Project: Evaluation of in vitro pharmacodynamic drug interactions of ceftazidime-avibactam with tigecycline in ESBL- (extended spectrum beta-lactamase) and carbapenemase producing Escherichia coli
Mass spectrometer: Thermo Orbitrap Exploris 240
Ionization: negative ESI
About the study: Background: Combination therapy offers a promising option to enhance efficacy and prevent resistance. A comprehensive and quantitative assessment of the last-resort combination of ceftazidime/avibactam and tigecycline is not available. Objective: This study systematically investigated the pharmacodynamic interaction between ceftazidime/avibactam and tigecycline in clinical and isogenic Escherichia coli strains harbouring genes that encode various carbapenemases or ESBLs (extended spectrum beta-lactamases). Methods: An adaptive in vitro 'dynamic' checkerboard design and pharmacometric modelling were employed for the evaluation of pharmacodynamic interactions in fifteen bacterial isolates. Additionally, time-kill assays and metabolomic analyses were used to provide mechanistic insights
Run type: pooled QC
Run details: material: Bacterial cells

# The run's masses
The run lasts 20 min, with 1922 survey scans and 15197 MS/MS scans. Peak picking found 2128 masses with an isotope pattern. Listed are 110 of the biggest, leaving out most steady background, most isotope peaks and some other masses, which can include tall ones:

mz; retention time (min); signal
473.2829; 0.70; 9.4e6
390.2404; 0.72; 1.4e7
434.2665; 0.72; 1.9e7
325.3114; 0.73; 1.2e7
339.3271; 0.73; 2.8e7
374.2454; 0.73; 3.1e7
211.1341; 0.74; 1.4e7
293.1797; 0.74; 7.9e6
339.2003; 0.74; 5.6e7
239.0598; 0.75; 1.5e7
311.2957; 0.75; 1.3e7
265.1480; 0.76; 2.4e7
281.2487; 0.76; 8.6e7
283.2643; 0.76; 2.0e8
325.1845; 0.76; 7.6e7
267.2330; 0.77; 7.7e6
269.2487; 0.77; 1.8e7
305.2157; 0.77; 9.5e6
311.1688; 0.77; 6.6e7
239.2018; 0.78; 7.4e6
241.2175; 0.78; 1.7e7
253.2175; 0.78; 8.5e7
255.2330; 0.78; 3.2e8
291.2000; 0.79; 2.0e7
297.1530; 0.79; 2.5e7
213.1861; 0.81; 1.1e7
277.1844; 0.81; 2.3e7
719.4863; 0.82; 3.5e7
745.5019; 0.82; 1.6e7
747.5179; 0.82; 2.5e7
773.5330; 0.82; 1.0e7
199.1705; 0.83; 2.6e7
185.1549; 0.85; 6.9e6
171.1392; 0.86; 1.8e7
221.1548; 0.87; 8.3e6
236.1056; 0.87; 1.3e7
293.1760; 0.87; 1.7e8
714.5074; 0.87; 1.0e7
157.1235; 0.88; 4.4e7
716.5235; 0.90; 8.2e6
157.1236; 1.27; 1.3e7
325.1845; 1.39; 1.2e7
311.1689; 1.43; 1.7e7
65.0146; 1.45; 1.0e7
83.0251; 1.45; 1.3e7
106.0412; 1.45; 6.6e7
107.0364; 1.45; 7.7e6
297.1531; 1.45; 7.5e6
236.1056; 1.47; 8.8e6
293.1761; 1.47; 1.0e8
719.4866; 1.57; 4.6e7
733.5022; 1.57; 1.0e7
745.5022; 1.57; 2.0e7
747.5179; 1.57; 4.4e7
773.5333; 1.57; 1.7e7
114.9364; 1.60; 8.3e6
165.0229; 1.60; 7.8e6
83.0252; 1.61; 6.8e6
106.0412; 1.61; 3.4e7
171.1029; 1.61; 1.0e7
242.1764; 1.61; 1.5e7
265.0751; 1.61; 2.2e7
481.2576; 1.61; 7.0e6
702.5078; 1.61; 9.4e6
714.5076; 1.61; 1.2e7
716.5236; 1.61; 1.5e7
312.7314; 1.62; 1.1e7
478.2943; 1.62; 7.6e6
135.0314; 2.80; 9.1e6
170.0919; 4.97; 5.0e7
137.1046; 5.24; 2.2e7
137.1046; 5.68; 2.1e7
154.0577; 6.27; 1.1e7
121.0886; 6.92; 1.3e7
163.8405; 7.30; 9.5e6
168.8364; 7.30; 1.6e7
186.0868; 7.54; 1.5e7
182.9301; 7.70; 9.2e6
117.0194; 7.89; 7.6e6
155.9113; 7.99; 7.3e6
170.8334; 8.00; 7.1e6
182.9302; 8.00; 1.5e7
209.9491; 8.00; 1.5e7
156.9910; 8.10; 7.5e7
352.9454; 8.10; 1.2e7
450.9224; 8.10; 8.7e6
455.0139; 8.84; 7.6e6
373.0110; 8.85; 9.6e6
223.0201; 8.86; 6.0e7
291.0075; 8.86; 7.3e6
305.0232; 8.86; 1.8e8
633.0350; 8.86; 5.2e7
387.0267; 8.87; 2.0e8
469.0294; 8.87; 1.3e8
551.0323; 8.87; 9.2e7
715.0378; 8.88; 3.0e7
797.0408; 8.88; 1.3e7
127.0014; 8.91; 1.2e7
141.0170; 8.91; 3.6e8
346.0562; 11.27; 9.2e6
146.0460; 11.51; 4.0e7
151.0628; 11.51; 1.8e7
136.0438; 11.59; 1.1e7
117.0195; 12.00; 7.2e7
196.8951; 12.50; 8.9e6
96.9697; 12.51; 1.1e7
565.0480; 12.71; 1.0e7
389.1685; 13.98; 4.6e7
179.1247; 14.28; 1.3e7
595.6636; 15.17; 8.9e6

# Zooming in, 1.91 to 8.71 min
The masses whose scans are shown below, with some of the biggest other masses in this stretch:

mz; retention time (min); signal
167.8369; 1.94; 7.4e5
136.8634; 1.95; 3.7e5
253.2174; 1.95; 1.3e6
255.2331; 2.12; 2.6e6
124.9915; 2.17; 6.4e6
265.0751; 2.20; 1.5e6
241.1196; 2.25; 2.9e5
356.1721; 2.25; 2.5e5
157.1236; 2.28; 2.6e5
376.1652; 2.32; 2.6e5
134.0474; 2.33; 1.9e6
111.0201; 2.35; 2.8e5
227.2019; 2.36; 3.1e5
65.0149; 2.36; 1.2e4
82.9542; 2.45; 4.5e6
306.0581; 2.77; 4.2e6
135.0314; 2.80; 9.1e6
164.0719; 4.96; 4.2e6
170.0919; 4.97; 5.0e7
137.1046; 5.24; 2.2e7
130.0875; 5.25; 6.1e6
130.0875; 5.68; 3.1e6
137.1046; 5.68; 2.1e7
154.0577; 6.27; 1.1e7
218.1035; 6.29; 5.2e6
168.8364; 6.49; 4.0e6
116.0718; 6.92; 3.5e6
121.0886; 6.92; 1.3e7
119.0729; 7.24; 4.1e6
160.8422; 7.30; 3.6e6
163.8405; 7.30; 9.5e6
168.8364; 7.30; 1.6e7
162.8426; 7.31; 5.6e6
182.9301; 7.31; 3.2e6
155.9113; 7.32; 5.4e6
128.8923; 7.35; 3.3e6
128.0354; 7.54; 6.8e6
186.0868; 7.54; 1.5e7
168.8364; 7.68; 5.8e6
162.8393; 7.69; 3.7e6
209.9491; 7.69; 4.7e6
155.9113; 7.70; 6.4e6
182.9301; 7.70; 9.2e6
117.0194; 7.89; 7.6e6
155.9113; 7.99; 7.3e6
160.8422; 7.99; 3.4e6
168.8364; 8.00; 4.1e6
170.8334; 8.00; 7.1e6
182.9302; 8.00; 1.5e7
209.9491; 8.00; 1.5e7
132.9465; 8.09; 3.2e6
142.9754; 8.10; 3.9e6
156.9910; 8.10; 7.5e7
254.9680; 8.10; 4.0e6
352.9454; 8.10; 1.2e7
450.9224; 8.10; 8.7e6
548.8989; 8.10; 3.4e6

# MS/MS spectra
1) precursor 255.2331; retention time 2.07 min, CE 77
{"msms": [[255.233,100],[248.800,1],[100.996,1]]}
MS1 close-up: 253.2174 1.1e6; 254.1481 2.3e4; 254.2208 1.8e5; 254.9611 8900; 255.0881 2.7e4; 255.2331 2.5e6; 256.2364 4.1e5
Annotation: Ion formula C16H31O2-; adduct and structure open. A better scan would help confirm this.

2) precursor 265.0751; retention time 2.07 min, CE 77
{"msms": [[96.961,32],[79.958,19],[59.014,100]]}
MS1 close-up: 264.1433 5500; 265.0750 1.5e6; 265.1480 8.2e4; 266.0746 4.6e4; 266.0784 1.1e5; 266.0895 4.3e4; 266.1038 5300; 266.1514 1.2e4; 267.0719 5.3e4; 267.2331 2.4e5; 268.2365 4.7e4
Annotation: Ion formula C10H17O6S-; adduct and structure open. A better scan would help confirm this. Estimated probability 0.91.
Peak assignments: 59.014 C2H3O2-; 96.961 HO4S-

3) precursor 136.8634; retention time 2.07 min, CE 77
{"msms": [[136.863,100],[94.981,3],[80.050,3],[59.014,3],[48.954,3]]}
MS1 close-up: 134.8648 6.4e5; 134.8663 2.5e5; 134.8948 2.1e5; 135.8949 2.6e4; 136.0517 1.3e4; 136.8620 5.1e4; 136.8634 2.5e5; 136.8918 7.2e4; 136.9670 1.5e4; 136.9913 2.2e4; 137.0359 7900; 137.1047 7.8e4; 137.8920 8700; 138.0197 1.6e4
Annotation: Likely inorganic or metal-containing ion. A better scan would help confirm this. Estimated probability 0.78. The spectrum may be mixed.

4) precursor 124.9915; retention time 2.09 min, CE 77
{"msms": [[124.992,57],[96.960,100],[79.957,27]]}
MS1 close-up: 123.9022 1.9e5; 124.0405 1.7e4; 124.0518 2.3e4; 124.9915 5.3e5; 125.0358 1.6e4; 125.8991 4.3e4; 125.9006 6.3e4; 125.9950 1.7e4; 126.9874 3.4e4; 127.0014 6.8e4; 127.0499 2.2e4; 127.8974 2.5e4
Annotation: [M-H]- of C2H6O4S, probably Ethyl sulfate, CCOS(=O)(=O)O. Estimated probability 0.80.
Structure candidates for C2H6O4S [M-H]-, most likely first: Ethyl sulfate, CCOS(=O)(=O)O, p=0.80; none of these, p=0.20
Peak assignments: 96.960 HO4S- hydrogen sulfate; 124.992 C2H5O4S- precursor

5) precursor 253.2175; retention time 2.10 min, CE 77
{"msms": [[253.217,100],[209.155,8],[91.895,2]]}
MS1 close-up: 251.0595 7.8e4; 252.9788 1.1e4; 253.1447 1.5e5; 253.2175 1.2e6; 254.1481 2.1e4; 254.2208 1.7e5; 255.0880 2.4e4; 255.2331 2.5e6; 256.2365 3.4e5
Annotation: Ion C16H29O2-, likely [M-H]- of C16H30O2; structure open. A better scan would help confirm this. Estimated probability 0.78.
Peak assignments: 209.155 C13H21O2- loss of C3H8; 253.217 C16H29O2- precursor

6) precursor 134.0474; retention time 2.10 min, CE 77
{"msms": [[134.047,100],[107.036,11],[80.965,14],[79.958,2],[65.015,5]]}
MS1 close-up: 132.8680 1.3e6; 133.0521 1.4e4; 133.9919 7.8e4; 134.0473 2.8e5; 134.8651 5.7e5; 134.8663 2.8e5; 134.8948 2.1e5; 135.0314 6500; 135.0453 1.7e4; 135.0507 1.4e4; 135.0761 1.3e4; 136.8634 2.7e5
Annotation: Ion formula C5H4N5-; adduct and structure open.

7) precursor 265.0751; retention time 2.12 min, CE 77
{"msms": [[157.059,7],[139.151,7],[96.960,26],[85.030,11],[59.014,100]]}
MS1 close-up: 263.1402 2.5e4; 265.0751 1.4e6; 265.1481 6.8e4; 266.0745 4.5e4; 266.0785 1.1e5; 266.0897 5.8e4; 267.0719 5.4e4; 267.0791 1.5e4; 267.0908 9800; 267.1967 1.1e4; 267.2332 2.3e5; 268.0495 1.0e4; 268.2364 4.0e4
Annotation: Ion C10H17O6S-, likely [M-H]- of C10H18O6S; structure open. A better scan would help confirm this. Estimated probability 0.74.
Peak assignments: 59.014 C2H3O2-; 85.030 C4H5O2-; 96.960 HO4S-

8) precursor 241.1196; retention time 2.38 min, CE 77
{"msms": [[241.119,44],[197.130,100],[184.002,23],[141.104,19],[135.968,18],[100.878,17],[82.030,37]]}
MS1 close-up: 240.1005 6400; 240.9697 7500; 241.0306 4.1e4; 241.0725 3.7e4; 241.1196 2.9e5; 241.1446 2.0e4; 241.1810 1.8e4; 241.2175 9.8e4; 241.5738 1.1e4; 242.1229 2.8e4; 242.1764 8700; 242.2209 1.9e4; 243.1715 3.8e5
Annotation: Ion C11H17N2O4-, likely [M-H]- of C11H18N2O4; structure open. Estimated probability 0.87.
Structure candidates for C11H18N2O4 [M-H]-, most likely first: Pyroglutamylleucine, CC(C)CC(NC(=O)C1CCC(=O)N1)C(=O)O, p=0.13; PyroglutamylIsoleucine, CCC(C)C(NC(=O)C1CCC(=O)N1)C(=O)O, p=0.10; none of these, p=0.77
Peak assignments: 82.030 C4H4NO-; 141.104 C7H13N2O-; 197.130 C10H17N2O2- loss of CO2; 241.119 C11H17N2O4- precursor

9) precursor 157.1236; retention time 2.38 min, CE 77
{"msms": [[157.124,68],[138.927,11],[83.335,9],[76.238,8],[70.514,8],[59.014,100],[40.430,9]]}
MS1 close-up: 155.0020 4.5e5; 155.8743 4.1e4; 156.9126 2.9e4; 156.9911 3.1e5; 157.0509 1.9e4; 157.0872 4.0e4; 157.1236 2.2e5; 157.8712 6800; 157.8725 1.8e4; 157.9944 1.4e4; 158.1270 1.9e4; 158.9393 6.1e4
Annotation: Ion C9H17O2-, likely [M-H]- of C9H18O2; structure open. A better scan would help confirm this. Estimated probability 0.87. The spectrum may be mixed.
Structure candidates for C9H18O2 [M-H]-, most likely first: Heptyl acetate, CCCCCCCOC(C)=O, p=0.31; none of these, p=0.69
Peak assignments: 59.014 C2H3O2- loss of C7H14; 157.124 C9H17O2- precursor

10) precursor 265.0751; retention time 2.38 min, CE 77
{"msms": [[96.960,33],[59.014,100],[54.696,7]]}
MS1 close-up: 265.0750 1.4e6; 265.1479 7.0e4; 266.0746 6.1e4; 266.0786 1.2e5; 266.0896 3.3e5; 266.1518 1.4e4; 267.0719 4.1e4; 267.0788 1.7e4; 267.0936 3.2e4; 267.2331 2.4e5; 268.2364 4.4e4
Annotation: Ion formula probably C10H17O6S-. A better scan would help confirm this. Estimated probability 0.87.
Peak assignments: 59.014 C2H3O2-; 96.960 HO4S-

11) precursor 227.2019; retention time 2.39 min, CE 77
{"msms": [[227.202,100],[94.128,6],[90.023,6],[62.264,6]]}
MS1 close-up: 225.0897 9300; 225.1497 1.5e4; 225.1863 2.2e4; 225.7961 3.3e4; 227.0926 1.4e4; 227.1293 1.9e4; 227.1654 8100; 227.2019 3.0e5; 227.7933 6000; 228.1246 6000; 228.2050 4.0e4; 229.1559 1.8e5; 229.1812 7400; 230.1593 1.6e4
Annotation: Ion formula C14H27O2-; adduct and structure open. A better scan would help confirm this.

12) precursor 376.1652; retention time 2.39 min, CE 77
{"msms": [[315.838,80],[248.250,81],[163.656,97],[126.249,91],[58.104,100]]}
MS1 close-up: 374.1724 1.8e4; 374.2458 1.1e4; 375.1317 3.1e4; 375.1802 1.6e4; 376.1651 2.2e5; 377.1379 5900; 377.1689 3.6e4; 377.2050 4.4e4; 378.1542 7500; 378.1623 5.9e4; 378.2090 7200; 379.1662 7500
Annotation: Ion formula C16H27ClN3O5-; adduct and structure open. This ion alone may not settle the call. Much of the strong signal is not assigned to this ion.

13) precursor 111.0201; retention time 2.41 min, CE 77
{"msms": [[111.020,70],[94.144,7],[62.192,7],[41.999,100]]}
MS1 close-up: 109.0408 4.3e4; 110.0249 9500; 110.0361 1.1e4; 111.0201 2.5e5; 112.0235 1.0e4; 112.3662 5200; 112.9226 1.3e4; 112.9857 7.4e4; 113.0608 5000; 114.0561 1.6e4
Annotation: Ion formula C4H3N2O2-; adduct and structure open. A better scan would help confirm this. Estimated probability 0.98.
Peak assignments: 41.999 CNO- loss of C3H3NO; 111.020 C4H3N2O2- precursor

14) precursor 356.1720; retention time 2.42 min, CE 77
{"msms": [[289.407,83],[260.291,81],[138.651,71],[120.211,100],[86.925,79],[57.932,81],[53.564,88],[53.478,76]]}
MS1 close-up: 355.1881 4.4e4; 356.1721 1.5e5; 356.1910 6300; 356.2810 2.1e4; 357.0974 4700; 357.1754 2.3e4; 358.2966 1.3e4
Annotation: Ion formula probably C17H26NO7-. A better scan would help confirm this. Much of the strong signal is not assigned to this ion.

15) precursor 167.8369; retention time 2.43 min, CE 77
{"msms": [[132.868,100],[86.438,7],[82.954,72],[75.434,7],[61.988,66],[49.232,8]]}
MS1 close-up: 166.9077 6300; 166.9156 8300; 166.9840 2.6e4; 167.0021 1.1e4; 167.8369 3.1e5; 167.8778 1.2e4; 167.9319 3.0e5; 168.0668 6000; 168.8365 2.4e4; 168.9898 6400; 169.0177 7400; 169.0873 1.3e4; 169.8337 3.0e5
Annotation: Likely inorganic or metal-containing ion. Estimated probability 0.80. The spectrum may be mixed.

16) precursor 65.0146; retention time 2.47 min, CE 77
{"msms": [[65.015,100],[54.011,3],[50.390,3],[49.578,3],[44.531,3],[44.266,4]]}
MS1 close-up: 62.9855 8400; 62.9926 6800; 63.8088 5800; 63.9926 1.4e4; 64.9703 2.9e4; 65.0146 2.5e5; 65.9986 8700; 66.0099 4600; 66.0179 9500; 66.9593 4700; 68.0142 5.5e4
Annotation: Ion formula C3HN2-; adduct and structure open. This ion alone may not settle the call.

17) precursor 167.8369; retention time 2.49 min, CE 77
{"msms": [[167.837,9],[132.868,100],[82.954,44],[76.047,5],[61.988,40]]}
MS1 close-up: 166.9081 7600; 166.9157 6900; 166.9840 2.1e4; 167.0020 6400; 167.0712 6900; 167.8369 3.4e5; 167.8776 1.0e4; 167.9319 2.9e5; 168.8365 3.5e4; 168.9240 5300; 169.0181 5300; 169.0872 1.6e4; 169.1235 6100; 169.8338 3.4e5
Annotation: Likely inorganic or metal-containing ion. Estimated probability 0.80.

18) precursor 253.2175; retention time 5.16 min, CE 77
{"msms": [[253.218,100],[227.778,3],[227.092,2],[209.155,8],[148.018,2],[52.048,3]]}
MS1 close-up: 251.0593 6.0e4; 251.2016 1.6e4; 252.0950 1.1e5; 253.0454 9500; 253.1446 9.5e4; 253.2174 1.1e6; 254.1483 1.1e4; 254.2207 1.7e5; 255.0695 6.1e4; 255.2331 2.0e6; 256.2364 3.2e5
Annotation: Ion C16H29O2-, likely [M-H]- of C16H30O2; structure open.

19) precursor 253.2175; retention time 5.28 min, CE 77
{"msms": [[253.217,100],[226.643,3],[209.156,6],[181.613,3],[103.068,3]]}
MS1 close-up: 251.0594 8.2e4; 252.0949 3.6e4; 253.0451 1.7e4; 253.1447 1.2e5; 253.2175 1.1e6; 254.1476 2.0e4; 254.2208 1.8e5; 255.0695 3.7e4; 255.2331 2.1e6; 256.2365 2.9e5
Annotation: Ion formula C16H29O2-; adduct and structure open. A better scan would help confirm this.

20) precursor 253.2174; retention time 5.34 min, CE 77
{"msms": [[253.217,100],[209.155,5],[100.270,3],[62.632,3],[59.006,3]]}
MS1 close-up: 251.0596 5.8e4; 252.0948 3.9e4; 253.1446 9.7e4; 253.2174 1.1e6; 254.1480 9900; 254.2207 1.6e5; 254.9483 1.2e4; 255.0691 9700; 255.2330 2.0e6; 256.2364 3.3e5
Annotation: Ion formula C16H29O2-; adduct and structure open. A better scan would help confirm this.

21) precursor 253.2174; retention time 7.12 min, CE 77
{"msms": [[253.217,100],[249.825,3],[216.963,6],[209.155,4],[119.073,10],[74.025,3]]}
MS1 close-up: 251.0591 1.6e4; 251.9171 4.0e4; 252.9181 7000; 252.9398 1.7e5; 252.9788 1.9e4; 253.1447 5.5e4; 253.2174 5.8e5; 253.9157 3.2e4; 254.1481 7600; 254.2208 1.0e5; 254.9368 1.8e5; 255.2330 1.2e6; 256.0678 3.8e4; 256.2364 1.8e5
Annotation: Ion C16H29O2-, likely [M-H]- of C16H30O2; structure open.

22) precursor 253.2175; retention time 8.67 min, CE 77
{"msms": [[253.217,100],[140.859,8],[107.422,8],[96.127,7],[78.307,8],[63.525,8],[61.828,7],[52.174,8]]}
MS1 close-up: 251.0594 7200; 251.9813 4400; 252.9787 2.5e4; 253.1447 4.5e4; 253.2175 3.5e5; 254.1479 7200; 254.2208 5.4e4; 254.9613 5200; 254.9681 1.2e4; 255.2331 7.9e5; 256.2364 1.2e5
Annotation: Ion formula probably C16H29O2-. A better scan would help confirm this.

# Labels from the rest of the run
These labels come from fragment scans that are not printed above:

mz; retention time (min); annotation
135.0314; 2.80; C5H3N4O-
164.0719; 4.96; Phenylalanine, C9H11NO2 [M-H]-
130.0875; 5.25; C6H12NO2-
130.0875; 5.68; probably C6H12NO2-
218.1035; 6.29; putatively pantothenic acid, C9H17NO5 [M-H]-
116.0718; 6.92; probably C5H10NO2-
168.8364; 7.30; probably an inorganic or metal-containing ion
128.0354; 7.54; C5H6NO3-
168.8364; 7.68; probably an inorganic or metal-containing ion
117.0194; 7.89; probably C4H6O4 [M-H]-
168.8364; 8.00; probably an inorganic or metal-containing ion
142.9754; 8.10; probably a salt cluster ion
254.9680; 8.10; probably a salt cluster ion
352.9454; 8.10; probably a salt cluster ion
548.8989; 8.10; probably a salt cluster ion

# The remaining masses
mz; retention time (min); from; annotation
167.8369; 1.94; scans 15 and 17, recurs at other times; probably an inorganic or metal-containing ion (perhaps background, or a peak's tail)
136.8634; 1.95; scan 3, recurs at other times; probably an inorganic or metal-containing ion (perhaps background, or a peak's tail)
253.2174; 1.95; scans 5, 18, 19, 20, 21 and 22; probably C16H30O2 [M-H]-
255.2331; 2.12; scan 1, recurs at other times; probably C16H31O2- (perhaps background, or a peak's tail)
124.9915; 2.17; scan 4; likely Ethyl sulfate, C2H6O4S [M-H]-
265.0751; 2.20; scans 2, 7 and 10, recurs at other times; probably C10H18O6S [M-H]- (perhaps background, or a peak's tail)
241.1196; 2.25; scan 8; probably C11H18N2O4 [M-H]-
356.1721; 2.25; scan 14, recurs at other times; tentatively C17H26NO7- (the spectrum may be mixed) (perhaps background, or a peak's tail)
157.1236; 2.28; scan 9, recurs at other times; probably C9H18O2 [M-H]- (the spectrum may be mixed) (perhaps background, or a peak's tail)
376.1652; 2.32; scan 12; probably C16H27ClN3O5- (the spectrum may be mixed)
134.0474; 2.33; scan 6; probably C5H4N5-
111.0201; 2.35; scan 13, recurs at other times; probably C4H3N2O2- (perhaps background, or a peak's tail)
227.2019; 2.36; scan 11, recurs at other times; probably C14H27O2- (perhaps background, or a peak's tail)
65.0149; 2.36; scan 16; probably C3HN2-
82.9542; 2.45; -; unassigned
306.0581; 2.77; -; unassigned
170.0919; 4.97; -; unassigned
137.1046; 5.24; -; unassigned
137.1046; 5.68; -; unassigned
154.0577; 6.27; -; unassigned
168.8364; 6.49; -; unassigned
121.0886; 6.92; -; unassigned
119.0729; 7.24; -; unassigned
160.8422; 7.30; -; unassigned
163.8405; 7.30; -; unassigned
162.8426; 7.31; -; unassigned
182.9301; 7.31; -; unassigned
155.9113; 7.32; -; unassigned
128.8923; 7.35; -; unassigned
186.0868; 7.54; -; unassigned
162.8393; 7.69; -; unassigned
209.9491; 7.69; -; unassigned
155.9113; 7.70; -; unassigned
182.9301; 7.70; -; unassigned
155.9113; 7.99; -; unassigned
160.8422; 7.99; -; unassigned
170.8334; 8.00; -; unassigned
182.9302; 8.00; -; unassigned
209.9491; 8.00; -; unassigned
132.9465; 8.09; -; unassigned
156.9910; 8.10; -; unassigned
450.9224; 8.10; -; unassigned